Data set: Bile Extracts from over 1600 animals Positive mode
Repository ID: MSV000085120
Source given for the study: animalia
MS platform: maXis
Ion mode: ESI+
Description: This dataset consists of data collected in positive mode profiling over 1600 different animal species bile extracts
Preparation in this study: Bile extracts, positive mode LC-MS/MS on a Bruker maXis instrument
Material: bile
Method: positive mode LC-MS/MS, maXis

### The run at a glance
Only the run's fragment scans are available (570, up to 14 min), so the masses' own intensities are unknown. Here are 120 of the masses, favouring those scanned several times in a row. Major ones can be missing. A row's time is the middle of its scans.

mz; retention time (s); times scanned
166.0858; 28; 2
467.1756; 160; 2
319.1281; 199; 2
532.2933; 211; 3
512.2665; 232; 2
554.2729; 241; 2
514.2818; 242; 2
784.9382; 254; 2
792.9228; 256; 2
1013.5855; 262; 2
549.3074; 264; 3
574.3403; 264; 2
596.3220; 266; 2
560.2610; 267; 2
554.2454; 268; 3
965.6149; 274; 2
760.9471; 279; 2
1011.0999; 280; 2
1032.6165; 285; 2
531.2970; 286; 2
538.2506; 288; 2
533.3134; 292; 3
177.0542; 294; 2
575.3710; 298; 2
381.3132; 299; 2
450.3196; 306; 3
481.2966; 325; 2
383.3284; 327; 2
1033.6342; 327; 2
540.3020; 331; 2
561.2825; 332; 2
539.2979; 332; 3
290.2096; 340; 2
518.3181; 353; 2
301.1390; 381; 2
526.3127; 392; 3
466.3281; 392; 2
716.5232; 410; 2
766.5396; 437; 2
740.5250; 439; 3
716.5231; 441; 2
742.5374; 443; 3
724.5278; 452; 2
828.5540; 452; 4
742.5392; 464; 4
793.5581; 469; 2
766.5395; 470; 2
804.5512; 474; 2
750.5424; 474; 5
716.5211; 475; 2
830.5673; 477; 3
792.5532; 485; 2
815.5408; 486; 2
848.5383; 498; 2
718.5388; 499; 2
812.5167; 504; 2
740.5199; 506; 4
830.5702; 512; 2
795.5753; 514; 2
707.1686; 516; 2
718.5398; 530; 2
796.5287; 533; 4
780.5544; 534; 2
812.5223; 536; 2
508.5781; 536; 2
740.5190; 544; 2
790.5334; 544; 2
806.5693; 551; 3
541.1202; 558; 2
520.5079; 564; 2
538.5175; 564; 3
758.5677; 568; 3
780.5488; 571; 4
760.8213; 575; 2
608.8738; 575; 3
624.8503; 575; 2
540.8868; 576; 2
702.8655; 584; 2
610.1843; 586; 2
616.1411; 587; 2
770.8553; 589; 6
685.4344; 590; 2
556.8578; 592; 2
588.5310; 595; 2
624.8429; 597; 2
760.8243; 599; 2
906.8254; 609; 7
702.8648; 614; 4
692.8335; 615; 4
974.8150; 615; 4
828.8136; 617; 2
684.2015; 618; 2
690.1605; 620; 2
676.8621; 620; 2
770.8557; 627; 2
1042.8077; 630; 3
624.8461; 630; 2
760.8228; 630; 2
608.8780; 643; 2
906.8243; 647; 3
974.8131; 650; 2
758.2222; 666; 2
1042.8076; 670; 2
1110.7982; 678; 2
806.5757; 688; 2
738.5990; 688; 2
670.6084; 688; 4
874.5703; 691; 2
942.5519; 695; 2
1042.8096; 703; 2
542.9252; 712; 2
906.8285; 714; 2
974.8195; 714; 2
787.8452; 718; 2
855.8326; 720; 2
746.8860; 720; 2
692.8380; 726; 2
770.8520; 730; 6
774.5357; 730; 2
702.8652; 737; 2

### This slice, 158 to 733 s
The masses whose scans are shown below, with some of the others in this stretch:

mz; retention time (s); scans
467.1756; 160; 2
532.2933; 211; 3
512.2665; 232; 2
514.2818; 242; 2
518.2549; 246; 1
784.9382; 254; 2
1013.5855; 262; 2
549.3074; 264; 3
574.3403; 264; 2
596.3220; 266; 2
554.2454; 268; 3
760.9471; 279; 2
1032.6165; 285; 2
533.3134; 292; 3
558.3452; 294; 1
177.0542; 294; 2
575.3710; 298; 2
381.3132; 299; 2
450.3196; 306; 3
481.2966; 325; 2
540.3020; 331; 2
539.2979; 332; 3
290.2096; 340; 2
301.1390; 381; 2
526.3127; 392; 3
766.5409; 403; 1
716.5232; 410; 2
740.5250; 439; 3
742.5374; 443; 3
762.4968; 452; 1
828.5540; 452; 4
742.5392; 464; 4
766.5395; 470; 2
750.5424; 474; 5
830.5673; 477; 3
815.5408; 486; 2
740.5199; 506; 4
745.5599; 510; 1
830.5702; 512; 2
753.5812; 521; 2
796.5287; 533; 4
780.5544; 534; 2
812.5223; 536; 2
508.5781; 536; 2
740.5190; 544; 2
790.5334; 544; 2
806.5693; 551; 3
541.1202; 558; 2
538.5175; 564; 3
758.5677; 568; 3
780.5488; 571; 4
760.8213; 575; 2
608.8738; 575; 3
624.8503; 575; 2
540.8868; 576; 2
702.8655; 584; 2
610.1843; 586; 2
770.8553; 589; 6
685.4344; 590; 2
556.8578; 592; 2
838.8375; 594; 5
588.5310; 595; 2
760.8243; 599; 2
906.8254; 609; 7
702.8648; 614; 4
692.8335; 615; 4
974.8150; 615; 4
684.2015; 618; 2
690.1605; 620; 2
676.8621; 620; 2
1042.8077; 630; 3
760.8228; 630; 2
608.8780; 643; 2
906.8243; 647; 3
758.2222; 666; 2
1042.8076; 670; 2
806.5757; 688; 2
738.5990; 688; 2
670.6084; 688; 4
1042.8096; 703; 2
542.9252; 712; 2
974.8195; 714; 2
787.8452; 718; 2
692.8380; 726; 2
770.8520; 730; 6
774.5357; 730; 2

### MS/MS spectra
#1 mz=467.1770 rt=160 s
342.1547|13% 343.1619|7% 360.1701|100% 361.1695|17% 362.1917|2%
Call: C21H28FN4O5S+; most likely C21H27FN4O5S as [M+H]+. No structure assigned. Confidence 0.74.
Candidates for C21H27FN4O5S [M+H]+, with the chance of each: CCN1CCN(c2cc3c(cc2F)c(=O)c(C(=O)NCCS(=O)(=O)O)cn3C2CC2)CC1 (in silico) (17%); other (83%)

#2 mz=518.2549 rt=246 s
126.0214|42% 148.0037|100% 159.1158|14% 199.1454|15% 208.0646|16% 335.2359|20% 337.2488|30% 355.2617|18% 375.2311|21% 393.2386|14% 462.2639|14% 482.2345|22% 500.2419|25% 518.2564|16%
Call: Ion formula probably C26H41NNaO6S+. Another ion of the same compound would help confirm this. Confidence 0.73.
Peaks: 518.2564 = precursor; 500.2419 = C26H39NNaO5S+; 208.0646 = C7H14NO4S+; 159.1158 = C12H15+; 126.0214 = C2H8NO3S+

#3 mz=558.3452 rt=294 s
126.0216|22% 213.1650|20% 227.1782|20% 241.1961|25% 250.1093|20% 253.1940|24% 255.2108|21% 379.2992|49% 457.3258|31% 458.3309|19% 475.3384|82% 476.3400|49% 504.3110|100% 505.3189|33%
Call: Tentatively CC(CCCC(C)C1CCC2C3C(O)CC4CC(O)CCC4(C)C3CC(O)C12C)C(=O)NCCS(=O)(=O)O or a related isomer (C29H51NO7S, [M+H]+). Confidence 0.51. Class: Steroids and steroid derivatives.
Peaks: 505.3189 = C26H49O7S+; 504.3110 = C29H46NO4S+; 476.3400 = C25H50NO5S+; 458.3309 = C25H48NO4S+; 457.3258 = C29H45O4+; 253.1940 = C19H25+; 250.1093 = C10H20NO4S+; 227.1782 = C17H23+; 126.0216 = C2H8NO3S+
Candidates for C29H51NO7S [M+H]+, with the chance of each: CC(CCCC(C)C1CCC2C3C(O)CC4CC(O)CCC4(C)C3CC(O)C12C)C(=O)NCCS(=O)(=O)O (39%); other (61%)

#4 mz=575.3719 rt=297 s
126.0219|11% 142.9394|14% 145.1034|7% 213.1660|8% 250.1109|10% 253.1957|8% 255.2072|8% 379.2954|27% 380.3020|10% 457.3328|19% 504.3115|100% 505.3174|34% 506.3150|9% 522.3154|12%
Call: Appears at about the same time as scan 3, and together they fit one molecule, C29H51NO7S, as [M+H]+ there and [M+NH4]+ here. So this ion is probably C29H55N2O7S+.
Peaks: 504.3115 = C29H46NO4S+; 457.3328 = C26H49O4S+; 250.1109 = C10H20NO4S+; 213.1660 = C13H25S+; 145.1034 = C8H17S+; 126.0219 = C2H8NO3S+
Candidates for C29H51NO7S [M+NH4]+, with the chance of each: CC(CCCC(C)C1CCC2C3C(O)CC4CC(O)CCC4(C)C3CC(O)C12C)C(=O)NCCS(=O)(=O)O (47%); other (53%)

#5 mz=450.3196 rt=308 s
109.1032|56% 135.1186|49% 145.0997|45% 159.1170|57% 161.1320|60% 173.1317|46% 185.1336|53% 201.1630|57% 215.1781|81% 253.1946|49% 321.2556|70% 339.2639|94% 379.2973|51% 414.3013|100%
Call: Formula C26H43NO5, ion [M+H]+. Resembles glycodeoxycholic acid (CC(CCC(=O)NCC(=O)O)C1CCC2C3CCC4CC(O)CCC4(C)C3CC(O)C12C) but not peak for peak; possibly an isomer. Compound class: Lipids and lipid-like molecules / Steroids and steroid derivatives.
Peaks: 414.3013 = C26H40NO3+; 339.2639 = C24H35O+; 321.2556 = C24H33+; 215.1781 = C16H23+; 201.1630 = C15H21+; 173.1317 = C13H17+; 161.1320 = C12H17+; 159.1170 = C12H15+; 145.0997 = C11H13+

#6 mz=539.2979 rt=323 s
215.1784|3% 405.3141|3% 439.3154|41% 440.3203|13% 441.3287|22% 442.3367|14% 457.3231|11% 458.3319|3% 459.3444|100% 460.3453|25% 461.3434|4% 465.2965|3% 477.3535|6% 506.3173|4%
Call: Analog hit: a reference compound | CC(CCCC(C)(O)COS(=O)(=O)O)C1CCC2C3C(O)CC4CC(O)CCC4(C)C3CC(O)C12C | [M+Na]+ | delta -15.9949 | -O. 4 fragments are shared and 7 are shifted. Ion C27H48NaO7S+, neutral C27H48O7S. Probably one oxygen fewer (a deoxy form); the site is not known. The scaffold is a hypothesis.
Peaks: 459.3444 = C27H48NaO4+; 457.3231 = C27H46NaO4+; 441.3287 = C27H46NaO3+

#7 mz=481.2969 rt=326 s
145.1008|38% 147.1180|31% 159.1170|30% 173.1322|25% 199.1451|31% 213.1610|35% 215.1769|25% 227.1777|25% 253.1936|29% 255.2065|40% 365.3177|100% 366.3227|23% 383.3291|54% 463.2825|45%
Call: Level 3: related to the [M+H-2H2O]+ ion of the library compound, CC(CCCC(C)(O)COS(=O)(=O)O)C1CCC2C3C(O)CC4CC(O)CCC4(C)C3CC(O)C12C, with -O (-15.9949 Da). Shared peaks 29, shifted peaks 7. Ion formula C27H45O5S+. Treat the relationship as a lead only.
Peaks: 463.2825 = C27H43O4S+; 383.3291 = C27H43O+; 253.1936 = C19H25+; 227.1777 = C17H23+; 215.1769 = C16H23+; 213.1610 = C16H21+; 199.1451 = C15H19+; 173.1322 = C13H17+; 159.1170 = C12H15+; 147.1180 = C8H19S+; 145.1008 = C11H13+

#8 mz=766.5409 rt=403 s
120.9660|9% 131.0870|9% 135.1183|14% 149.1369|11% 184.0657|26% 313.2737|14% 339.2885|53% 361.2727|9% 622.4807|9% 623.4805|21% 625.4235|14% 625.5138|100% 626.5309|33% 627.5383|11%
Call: Ion formula probably C43H77NO8P+.

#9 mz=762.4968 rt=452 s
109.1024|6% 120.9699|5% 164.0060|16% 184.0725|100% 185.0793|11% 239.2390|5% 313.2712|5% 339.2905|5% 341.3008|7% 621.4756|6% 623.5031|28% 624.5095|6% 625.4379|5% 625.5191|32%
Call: Ion formula probably C41H74NNaO8P+. Another ion of the same compound would help confirm this. Confidence 0.64.
Peaks: 625.5191 = C39H70NaO4+; 341.3008 = C21H41O3+; 313.2712 = C19H37O3+; 164.0060 = C2H8NNaO4P+

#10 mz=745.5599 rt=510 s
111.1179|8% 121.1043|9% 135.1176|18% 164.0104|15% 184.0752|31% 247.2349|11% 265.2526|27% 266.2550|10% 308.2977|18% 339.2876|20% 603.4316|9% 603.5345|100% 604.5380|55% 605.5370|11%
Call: Mass differences fit C2H8NO4P to 604.5380. Fragments with one fitting formula: 135.1176 C10H15+, 111.1179 C8H15+.

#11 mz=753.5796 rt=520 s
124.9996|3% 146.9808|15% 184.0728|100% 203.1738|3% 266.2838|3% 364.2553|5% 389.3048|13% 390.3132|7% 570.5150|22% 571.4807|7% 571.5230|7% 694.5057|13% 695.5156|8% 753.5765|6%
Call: Ion formula probably C41H83N2NaO6P+. This scan alone may not settle the call. Confidence 0.73.
Peaks: 753.5765 = precursor; 694.5057 = C38H74NNaO6P+

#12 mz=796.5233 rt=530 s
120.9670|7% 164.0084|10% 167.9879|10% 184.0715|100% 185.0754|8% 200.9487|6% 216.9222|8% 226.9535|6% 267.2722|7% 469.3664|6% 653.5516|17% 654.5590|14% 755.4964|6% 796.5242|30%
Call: Ion formula probably C45H76NNaO7P+. Another ion of the same compound would help confirm this. Confidence 0.58.
Peaks: 796.5242 = precursor; 120.9670 = C2H2O4P+

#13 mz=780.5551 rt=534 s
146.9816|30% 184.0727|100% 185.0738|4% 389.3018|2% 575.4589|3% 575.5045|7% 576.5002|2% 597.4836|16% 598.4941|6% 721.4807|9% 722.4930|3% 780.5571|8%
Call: Ion formula probably C42H80NNaO8P+. Confidence 0.62. Class: Glycerophospholipids.
Peaks: 721.4807 = C39H71NaO8P+; 575.5045 = C37H67O4+; 146.9816 = C2H5NaO4P+

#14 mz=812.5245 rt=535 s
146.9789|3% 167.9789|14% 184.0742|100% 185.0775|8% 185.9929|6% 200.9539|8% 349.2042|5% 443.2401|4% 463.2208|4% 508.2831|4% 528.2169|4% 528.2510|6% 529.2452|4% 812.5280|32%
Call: Ion formula probably C47H75NO8P+. Confidence 0.80. Class: Glycerophospholipids.
Peaks: 812.5280 = precursor; 463.2208 = C25H36O6P+; 185.9929 = C6H5NO4P+

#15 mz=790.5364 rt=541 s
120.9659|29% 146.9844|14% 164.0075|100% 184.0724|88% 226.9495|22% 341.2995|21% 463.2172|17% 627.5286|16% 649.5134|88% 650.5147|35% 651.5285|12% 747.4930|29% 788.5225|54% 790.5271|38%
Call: Ion formula probably C43H78NNaO8P+. Confidence 0.76. Class: Glycerophospholipids.
Peaks: 747.4930 = C41H73NaO8P+; 649.5134 = C41H70NaO4+; 463.2172 = C23H37NaO6P+; 164.0075 = C2H8NNaO4P+; 146.9844 = C4H4O4P+

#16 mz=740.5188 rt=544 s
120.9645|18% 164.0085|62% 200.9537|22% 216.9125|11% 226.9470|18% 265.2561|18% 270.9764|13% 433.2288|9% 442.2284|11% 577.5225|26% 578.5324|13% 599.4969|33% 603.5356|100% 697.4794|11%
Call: Tentatively the lipid PE 34:1 (C39H76NO8P, [M+Na]+). Confidence 0.57.
Peaks: 697.4794 = C37H71NaO8P+; 603.5356 = C37H72NaO4+; 599.4969 = C37H68NaO4+; 577.5225 = C37H69O4+; 442.2284 = C20H38NNaO6P+; 200.9537 = C4H3NaO6P+

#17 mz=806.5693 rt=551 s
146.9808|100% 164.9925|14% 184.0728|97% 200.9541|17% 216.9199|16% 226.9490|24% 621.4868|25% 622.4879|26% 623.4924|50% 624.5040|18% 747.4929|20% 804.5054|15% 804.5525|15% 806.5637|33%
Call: Ion formula probably C46H81NO8P+. Confidence 0.76. Class: Glycerophospholipids.
Peaks: 806.5637 = precursor; 747.4929 = C43H72O8P+; 624.5040 = C37H71NO4P+; 622.4879 = C37H69NO4P+; 184.0728 = C5H15NO4P+; 164.9925 = C4H6O5P+

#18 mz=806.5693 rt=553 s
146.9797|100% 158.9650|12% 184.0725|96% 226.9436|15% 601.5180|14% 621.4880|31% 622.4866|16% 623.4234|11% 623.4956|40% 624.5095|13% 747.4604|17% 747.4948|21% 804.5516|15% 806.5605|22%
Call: Ion formula probably C46H81NO8P+. Confidence 0.74. Class: Glycerophospholipids. This scan alone may not settle the call.
Peaks: 806.5605 = precursor; 747.4948 = C43H72O8P+; 601.5180 = C39H69O4+; 184.0725 = C5H15NO4P+

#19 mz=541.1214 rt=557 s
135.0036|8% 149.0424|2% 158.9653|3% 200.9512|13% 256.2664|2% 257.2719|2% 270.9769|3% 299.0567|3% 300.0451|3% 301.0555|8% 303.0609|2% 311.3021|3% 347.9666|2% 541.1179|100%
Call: Likely siloxane background ion. This scan alone may not settle the call. Confidence 0.92.

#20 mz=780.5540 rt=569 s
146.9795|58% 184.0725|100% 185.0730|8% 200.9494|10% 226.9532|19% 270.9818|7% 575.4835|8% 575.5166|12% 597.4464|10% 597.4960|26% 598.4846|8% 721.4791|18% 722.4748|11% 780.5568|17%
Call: Ion formula probably C42H80NNaO8P+. Another ion of the same compound would help confirm this. Confidence 0.88.
Peaks: 780.5568 = precursor; 722.4748 = C38H70NNaO8P+; 721.4791 = C39H71NaO8P+

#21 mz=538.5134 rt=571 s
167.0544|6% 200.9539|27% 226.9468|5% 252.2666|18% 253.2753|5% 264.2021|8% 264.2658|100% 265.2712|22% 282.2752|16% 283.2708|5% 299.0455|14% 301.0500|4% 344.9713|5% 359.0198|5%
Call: Tentatively the lipid Cer 34:1;O2 (C34H67NO3, [M+H]+). This scan alone may not settle the call. Confidence 0.53.
Peaks: 282.2752 = C18H36NO+; 264.2658 = C18H34N+; 252.2666 = C17H34N+

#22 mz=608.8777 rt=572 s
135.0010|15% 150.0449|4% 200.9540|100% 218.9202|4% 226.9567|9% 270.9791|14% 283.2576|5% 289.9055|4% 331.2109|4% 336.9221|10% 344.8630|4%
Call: Likely inorganic or metal-containing ion. Confidence 0.80.

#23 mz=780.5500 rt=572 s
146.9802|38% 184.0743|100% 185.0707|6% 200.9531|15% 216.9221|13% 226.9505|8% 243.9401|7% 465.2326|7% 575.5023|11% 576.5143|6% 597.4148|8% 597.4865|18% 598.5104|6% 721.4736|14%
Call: C44H79NO8P+; most likely C44H78NO8P as [M+H]+. No structure assigned. Confidence 0.83. Class: Glycerophospholipids.
Peaks: 721.4736 = C41H70O8P+; 575.5023 = C37H67O4+

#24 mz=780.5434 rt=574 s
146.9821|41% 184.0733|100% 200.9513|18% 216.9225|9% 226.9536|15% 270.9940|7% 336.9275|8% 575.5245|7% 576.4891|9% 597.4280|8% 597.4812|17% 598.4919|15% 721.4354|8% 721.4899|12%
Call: C44H79NO8P+; most likely C44H78NO8P as [M+H]+. No structure assigned. Confidence 0.75. Class: Glycerophospholipids. This scan alone may not settle the call.
Peaks: 146.9821 = C4H4O4P+

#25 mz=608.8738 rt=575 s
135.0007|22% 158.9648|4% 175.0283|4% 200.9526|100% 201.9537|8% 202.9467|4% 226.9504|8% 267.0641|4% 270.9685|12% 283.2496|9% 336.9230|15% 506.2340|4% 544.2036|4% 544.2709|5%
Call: Likely inorganic or metal-containing ion. Confidence 0.80.

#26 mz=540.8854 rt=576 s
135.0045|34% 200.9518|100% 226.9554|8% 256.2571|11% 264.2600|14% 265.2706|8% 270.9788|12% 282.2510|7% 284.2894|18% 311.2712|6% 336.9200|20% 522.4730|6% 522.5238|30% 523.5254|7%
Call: Likely inorganic or metal-containing ion. This scan alone may not settle the call. Confidence 0.75.

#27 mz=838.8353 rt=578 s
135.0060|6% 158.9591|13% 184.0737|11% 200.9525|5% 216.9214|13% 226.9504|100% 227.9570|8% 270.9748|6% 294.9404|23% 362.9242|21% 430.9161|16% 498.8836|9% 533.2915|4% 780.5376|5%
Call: Likely salt cluster ion. Confidence 0.76.

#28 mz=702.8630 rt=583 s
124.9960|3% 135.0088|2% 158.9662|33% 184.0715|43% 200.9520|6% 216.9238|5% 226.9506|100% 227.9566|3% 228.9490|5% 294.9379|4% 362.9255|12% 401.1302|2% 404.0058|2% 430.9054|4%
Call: Likely salt cluster ion. Confidence 0.64.

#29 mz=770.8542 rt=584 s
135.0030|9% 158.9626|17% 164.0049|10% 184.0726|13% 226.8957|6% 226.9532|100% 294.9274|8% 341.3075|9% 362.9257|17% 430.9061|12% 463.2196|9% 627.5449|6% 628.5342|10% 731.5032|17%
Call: Likely salt cluster ion. This scan alone may not settle the call. Confidence 0.87.

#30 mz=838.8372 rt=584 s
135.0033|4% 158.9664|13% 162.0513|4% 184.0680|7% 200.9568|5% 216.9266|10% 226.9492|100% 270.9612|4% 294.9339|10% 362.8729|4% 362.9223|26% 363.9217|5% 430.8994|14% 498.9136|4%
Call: Likely salt cluster ion. This scan alone may not settle the call. Confidence 0.88.

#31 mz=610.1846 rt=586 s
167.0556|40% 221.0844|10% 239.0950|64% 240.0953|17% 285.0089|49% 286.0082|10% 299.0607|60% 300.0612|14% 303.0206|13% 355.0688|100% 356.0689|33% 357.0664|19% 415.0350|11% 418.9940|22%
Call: Likely siloxane background ion. Confidence 0.95.

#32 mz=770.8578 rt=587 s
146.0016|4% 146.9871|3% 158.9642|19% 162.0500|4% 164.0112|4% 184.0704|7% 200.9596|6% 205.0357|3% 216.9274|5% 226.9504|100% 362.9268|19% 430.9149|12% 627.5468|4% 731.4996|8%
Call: Likely salt cluster ion: C11H7O18F6Na10+. Confidence 0.90.

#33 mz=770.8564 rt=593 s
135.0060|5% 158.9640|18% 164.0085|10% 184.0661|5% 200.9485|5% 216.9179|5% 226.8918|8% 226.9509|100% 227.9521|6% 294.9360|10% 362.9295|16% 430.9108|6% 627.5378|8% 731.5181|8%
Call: Likely salt cluster ion. Confidence 0.90.

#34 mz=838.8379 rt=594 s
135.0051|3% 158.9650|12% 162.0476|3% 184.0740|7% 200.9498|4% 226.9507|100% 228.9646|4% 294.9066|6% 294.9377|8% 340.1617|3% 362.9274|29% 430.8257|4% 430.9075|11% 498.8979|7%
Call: Likely salt cluster ion. Confidence 0.89.

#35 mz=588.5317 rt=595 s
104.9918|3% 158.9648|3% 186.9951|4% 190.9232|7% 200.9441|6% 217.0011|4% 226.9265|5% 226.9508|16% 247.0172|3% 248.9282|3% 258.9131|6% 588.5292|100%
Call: The ion is C36H71NNaO3+. Another ion of the same compound would help confirm this.

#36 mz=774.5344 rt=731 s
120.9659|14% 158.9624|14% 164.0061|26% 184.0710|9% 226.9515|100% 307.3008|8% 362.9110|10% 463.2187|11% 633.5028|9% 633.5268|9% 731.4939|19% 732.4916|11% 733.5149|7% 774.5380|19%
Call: The ion is C43H78NNaO7P+. Another ion of the same compound would help confirm this. Some main peaks are unassigned, so the spectrum may be mixed.

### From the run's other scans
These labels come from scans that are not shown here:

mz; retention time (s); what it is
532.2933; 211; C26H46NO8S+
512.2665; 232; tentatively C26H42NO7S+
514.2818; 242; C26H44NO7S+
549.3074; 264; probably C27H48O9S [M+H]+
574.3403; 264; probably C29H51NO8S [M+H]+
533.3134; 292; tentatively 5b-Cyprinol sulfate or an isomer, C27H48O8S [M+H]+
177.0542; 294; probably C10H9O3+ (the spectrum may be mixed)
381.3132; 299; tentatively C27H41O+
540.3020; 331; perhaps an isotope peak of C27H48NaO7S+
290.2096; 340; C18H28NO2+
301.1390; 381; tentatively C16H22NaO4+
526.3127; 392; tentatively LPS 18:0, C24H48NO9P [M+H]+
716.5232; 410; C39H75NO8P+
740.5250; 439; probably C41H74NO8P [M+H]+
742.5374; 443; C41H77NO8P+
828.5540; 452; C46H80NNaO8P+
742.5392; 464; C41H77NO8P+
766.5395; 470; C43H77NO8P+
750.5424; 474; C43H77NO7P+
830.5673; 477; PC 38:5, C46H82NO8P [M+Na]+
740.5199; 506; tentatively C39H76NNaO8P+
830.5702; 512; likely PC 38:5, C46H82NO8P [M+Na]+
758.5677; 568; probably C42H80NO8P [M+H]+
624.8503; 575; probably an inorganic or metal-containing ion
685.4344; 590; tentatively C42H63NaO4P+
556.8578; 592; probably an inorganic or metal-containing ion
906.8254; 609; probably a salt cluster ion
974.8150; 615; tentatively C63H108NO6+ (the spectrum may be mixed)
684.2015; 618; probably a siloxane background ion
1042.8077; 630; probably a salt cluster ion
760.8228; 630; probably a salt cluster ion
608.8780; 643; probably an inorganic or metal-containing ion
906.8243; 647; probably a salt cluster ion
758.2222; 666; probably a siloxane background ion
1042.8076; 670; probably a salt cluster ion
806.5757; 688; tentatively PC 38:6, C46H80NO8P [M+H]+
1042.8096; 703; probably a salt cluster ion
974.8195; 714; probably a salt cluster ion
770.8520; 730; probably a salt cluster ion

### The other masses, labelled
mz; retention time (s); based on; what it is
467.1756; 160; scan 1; probably C21H27FN4O5S [M+H]+
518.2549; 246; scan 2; tentatively C26H41NNaO6S+
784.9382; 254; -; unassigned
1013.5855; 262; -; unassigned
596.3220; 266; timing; probably [M+Na]+ of the molecule that gives 574.3403 (C29H51NO8S)
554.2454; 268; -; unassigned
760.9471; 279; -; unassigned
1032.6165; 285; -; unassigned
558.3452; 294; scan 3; tentatively CC(CCCC(C)C1CCC2C3C(O)CC4CC(O)CCC4(C)C3CC(O)C12C)C(=O)NCCS(=O)(=O)O or an isomer, C29H51NO7S [M+H]+
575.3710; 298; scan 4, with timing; probably [M+NH4]+ of the molecule that gives 558.3452 (C29H51NO7S)
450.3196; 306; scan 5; tentatively glycodeoxycholic acid or an isomer, C26H43NO5 [M+H]+
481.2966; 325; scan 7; C27H45O5S+
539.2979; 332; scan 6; probably C27H48O7S [M+Na]+
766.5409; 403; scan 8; tentatively C43H77NO8P+
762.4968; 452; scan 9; tentatively C41H74NNaO8P+
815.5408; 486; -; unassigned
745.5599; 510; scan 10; unassigned
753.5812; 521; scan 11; tentatively C41H83N2NaO6P+
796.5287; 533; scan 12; tentatively C45H76NNaO7P+
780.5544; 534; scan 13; tentatively C42H80NNaO8P+
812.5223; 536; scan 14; tentatively C47H75NO8P+
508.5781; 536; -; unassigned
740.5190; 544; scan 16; tentatively PE 34:1, C39H76NO8P [M+Na]+
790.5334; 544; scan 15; tentatively C43H78NNaO8P+
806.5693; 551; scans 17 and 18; tentatively C46H81NO8P+
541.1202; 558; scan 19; probably a siloxane background ion
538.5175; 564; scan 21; tentatively Cer 34:1;O2, C34H67NO3 [M+H]+
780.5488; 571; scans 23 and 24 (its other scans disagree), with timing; probably C44H78NO8P [M+H]+, though it may just be [M+Na]+ of the molecule that gives 758.5677 (C42H80NO8P)
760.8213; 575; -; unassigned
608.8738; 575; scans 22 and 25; probably an inorganic or metal-containing ion
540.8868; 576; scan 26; probably an inorganic or metal-containing ion
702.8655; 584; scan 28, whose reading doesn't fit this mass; unassigned
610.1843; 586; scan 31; probably a siloxane background ion
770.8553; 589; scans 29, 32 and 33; probably a salt cluster ion
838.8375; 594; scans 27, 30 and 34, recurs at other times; probably a salt cluster ion (perhaps background, or a peak's tail)
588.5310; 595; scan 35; probably C36H71NNaO3+
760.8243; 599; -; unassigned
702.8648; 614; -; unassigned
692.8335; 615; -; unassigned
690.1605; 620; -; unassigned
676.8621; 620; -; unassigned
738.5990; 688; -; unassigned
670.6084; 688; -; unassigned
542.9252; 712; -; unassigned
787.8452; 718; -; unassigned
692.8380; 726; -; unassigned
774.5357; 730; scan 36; probably C43H78NNaO7P+ (the spectrum may be mixed)

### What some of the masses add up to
- At 264 s, 2 masses probably come from one molecule, C29H51NO8S: 574.3403 [M+H]+ and 596.3220 [M+Na]+.
- At 294 s, 2 masses probably come from one molecule, tentatively CC(CCCC(C)C1CCC2C3C(O)CC4CC(O)CCC4(C)C3CC(O)C12C)C(=O)NCCS(=O)(=O)O or an isomer (C29H51NO7S): 558.3452 [M+H]+ and 575.3710 [M+NH4]+.